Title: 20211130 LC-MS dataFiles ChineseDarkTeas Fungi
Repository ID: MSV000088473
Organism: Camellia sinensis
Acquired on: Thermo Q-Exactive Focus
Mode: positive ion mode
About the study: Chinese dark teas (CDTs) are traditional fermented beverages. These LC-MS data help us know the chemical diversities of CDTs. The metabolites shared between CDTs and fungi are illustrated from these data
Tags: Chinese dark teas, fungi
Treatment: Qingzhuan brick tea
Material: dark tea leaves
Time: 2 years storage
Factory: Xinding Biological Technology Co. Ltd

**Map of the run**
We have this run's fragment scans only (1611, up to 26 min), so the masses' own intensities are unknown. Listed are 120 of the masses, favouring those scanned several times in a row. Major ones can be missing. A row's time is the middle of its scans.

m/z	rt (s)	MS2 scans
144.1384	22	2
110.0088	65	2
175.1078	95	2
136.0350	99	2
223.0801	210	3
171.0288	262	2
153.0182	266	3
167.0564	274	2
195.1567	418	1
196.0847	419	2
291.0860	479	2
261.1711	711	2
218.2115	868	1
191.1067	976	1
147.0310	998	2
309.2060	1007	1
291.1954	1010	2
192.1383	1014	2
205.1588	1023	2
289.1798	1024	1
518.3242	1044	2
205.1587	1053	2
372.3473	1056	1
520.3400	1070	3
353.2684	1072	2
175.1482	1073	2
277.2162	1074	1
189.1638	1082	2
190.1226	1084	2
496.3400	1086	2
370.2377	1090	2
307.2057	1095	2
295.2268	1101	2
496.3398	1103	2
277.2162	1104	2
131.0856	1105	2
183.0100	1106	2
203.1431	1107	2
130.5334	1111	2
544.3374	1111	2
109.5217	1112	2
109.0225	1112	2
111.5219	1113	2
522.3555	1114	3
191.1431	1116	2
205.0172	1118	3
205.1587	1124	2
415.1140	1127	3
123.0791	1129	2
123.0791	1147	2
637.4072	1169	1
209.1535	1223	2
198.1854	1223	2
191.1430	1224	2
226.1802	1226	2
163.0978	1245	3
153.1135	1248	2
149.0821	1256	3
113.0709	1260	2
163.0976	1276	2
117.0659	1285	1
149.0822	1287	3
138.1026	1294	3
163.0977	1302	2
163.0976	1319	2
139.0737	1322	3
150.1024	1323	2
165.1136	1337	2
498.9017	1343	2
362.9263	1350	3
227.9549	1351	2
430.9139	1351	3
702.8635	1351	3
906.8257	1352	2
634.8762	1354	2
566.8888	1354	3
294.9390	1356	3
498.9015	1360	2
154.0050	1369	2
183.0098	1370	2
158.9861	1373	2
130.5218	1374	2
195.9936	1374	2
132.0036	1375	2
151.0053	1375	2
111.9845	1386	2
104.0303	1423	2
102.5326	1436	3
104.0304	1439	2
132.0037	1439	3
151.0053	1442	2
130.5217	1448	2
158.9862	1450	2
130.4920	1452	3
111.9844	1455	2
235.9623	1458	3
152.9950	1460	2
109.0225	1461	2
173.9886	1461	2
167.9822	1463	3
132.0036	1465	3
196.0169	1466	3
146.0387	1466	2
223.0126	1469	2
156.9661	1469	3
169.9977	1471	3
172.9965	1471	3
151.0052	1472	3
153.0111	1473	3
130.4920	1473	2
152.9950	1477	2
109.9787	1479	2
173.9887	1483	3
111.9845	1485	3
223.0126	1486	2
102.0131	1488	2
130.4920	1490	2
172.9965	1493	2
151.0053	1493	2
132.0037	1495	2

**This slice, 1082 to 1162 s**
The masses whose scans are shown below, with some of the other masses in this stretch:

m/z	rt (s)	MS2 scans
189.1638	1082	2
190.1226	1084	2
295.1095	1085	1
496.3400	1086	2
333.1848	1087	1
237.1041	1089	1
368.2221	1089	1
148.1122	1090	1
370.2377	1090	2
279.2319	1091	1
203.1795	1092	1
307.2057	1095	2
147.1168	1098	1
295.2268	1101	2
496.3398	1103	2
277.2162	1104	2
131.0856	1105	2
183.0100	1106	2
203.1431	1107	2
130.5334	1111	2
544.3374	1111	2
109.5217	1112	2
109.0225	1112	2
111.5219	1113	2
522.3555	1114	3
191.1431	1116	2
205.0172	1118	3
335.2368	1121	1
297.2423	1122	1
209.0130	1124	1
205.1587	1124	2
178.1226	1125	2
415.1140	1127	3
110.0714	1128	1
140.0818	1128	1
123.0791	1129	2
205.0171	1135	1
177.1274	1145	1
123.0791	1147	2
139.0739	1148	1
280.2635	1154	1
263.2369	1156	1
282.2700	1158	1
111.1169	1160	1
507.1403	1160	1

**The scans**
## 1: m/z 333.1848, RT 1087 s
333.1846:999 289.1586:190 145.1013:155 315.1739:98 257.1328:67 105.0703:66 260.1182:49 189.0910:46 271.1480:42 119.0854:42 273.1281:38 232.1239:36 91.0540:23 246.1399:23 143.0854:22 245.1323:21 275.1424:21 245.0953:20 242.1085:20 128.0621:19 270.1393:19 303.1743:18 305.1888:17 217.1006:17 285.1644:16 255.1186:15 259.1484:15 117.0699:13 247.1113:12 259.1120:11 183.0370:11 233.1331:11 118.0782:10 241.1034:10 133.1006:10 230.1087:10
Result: Ion formula C23H25O2+; adduct and structure open.

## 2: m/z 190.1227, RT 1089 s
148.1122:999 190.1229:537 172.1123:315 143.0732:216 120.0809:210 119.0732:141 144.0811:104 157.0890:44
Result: Fragment formulas: 172.1123 C12H14N+, 148.1122 C10H14N+, 144.0811 C10H10N+, 120.0809 C8H10N+. Ion C12H16NO+, likely [M+H]+ of C12H15NO; structure open.

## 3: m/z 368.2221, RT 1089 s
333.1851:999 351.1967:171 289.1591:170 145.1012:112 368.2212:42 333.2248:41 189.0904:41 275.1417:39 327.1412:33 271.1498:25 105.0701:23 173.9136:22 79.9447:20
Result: Fragment formulas: 351.1967 C23H27O3+, 333.1851 C23H25O2+, 289.1591 C21H21O+, 189.0904 C12H13O2+, 145.1012 C11H13+. Ion formula C23H30NO3+; adduct and structure open.

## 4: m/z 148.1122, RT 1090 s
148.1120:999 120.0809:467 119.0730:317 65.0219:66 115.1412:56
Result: Ion C10H14N+, likely [M+H]+ of C10H13N; structure open.
Chance of each structure: 2-(N-ethylanilino)ethanol, CCN(CCO)c1ccccc1 as [M+H-H2O]+ 0.11; 1-(4-ethylphenyl)aziridine, CCc1ccc(N2CC2)cc1 as [M+H]+ 0.04; something else 0.85

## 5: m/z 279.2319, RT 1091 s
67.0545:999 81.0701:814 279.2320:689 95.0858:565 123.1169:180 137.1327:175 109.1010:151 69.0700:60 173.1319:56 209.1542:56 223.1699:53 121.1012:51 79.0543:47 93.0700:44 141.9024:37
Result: Assigned product ions: 123.1169 C9H15+, 95.0858 C7H11+, 81.0701 C6H9+, 67.0545 C5H7+. Ion formula C18H31O2+; adduct and structure open.

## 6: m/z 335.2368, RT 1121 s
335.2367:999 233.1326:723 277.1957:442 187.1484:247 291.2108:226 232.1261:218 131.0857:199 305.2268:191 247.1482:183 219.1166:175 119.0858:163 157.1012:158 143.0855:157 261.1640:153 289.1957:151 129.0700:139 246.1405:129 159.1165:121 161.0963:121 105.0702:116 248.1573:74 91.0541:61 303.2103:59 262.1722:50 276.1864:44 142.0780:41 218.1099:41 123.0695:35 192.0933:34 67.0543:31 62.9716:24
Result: Losses from the precursor: CH2O to 305.2268, C2H6O to 289.1957. Ion formula probably C24H31O+. A better scan would help confirm this.

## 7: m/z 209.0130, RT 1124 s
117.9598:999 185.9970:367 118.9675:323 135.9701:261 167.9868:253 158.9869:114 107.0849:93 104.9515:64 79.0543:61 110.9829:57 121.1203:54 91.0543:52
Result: Likely inorganic or metal-containing ion.

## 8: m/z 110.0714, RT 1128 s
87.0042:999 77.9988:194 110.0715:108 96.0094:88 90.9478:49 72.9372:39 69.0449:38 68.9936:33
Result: Ion formula probably C5H8N3+. A better scan would help confirm this. Some main peaks are unassigned, so the spectrum may be mixed.

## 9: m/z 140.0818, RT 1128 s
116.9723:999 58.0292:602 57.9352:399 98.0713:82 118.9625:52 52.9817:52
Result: Assigned product ions: 98.0713 C4H8N3+, 58.0292 C2H4NO+. Ion formula probably C6H10N3O+. Some main peaks are unassigned, so the spectrum may be mixed.

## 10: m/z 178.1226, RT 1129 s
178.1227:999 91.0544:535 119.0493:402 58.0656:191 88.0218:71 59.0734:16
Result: Losses from the precursor: C3H9N to 119.0493. Assigned ions: 119.0493 C8H7O+, 91.0544 C7H7+, 58.0656 C3H8N+. Tentatively trimethyl(phenacyl)azanium, C[N+](C)(C)CC(=O)c1ccccc1 (C11H16NO, [M]+).
Chance of each structure for C11H16NO [M]+: trimethyl(phenacyl)azanium, C[N+](C)(C)CC(=O)c1ccccc1 0.51; something else 0.49

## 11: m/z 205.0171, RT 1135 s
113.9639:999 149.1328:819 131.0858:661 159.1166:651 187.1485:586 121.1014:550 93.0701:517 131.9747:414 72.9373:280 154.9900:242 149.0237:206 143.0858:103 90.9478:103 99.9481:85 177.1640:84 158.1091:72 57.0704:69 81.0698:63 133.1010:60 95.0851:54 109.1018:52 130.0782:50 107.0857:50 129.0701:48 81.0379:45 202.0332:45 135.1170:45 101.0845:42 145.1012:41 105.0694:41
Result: Likely iron adduct ion: FeC7H9N4+. A better scan would help confirm this.

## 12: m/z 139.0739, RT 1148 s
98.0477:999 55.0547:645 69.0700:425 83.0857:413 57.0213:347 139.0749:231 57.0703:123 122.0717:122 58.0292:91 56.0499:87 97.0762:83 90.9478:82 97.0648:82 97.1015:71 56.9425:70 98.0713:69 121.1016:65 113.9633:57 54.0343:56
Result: Assigned ions: 83.0857 C6H11+, 69.0700 C5H9+, 55.0547 C4H7+. Ion formula probably C8H11O2+.

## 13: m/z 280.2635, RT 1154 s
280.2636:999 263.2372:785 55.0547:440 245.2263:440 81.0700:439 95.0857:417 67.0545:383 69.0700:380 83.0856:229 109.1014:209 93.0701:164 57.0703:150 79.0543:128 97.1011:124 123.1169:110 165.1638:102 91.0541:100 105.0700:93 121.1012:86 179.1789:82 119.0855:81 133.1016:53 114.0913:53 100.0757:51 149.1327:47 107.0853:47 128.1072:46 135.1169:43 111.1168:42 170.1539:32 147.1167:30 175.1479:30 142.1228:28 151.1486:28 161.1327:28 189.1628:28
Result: Losses from the precursor: NH3 to 263.2372, H2O + NH3 to 245.2263. Peaks explained: 263.2372 C18H31O+, 245.2263 C18H29+, 55.0547 C4H7+. A weak lead: FA 18:1;O amide, C18H35NO2, [M+H-H2O]+.

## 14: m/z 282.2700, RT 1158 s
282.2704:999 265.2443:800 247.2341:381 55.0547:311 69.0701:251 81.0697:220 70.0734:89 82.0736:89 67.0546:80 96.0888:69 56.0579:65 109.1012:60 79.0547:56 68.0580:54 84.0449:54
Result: Losses from the precursor: NH3 to 265.2443, H2O + NH3 to 247.2341. Fragments with one fitting formula: 81.0697 C6H9+, 79.0547 C6H7+, 69.0701 C5H9+, 67.0546 C5H7+, 55.0547 C4H7+. No formula scored well. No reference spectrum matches.

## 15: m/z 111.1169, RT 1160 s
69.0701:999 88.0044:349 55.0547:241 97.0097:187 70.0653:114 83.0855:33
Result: Losses from the precursor: C3H6 to 69.0701, C4H8 to 55.0547. Fragments with one fitting formula: 69.0701 C5H9+, 55.0547 C4H7+. No formula scored well. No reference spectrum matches.

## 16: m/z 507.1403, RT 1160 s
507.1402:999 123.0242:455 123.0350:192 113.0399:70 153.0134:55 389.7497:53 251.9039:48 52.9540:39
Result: Fragment formulas: 123.0242 C7H4FO+, 113.0399 C6H6FO+. Ion C32H21F2O4+, likely [M+H]+ of C32H20F2O4; structure open.
Chance of each structure for C32H20F2O4 [M+H]+: O=C(c1ccc(F)cc1)c1ccc(Oc2ccc(Oc3ccc(C(=O)c4ccc(F)cc4)cc3)cc2)cc1 0.17; O=C(c1ccc(F)cc1)c1ccc(Oc2cccc(Oc3ccc(C(=O)c4ccc(F)cc4)cc3)c2)cc1 (in silico) 0.10; something else 0.73

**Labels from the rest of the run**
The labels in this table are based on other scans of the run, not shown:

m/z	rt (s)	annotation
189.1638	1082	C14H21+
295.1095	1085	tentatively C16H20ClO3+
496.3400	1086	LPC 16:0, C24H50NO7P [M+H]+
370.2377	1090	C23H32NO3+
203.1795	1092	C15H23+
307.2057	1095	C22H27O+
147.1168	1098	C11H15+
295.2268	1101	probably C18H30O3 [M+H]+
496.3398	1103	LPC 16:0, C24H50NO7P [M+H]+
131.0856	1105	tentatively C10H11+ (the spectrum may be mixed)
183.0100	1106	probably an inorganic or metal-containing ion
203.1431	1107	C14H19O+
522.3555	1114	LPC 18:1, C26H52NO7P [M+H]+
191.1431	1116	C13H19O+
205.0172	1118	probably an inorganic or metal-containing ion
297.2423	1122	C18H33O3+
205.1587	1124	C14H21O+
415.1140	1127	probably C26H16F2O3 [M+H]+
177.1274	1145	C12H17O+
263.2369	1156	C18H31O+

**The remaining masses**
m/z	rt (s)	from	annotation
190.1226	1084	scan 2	probably C12H15NO [M+H]+
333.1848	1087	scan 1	C23H25O2+
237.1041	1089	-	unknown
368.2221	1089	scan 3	C23H30NO3+
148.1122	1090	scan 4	probably C10H13N [M+H]+
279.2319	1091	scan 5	C18H31O2+
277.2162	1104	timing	probably [M+H-H2O]+ of the molecule that gives 295.2268 (C18H30O3)
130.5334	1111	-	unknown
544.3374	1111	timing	probably [M+Na]+ of the molecule that gives 522.3555 (LPC 18:1)
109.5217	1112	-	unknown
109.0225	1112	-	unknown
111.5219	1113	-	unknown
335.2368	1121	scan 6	tentatively C24H31O+
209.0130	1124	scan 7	probably an inorganic or metal-containing ion
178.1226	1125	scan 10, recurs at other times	tentatively trimethyl(phenacyl)azanium, C11H16NO [M]+ (perhaps background, or a peak's tail)
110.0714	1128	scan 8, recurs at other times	tentatively C5H8N3+ (the spectrum may be mixed) (perhaps background, or a peak's tail)
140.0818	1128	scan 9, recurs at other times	tentatively C6H10N3O+ (the spectrum may be mixed) (perhaps background, or a peak's tail)
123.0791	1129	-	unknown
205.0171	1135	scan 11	probably an iron adduct ion
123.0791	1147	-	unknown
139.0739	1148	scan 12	tentatively C8H11O2+
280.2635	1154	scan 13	tentatively FA 18:1;O amide, C18H35NO2 [M+H-H2O]+
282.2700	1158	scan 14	unknown
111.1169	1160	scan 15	unknown
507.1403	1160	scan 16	probably C32H20F2O4 [M+H]+

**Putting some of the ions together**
- At 1101 s, 2 masses probably come from one molecule, C18H30O3: 295.2268 [M+H]+ and 277.2162 [M+H-H2O]+.
- At 1114 s, 2 masses probably come from one molecule, LPC 18:1 (C26H52NO7P): 522.3555 [M+H]+ and 544.3374 [M+Na]+.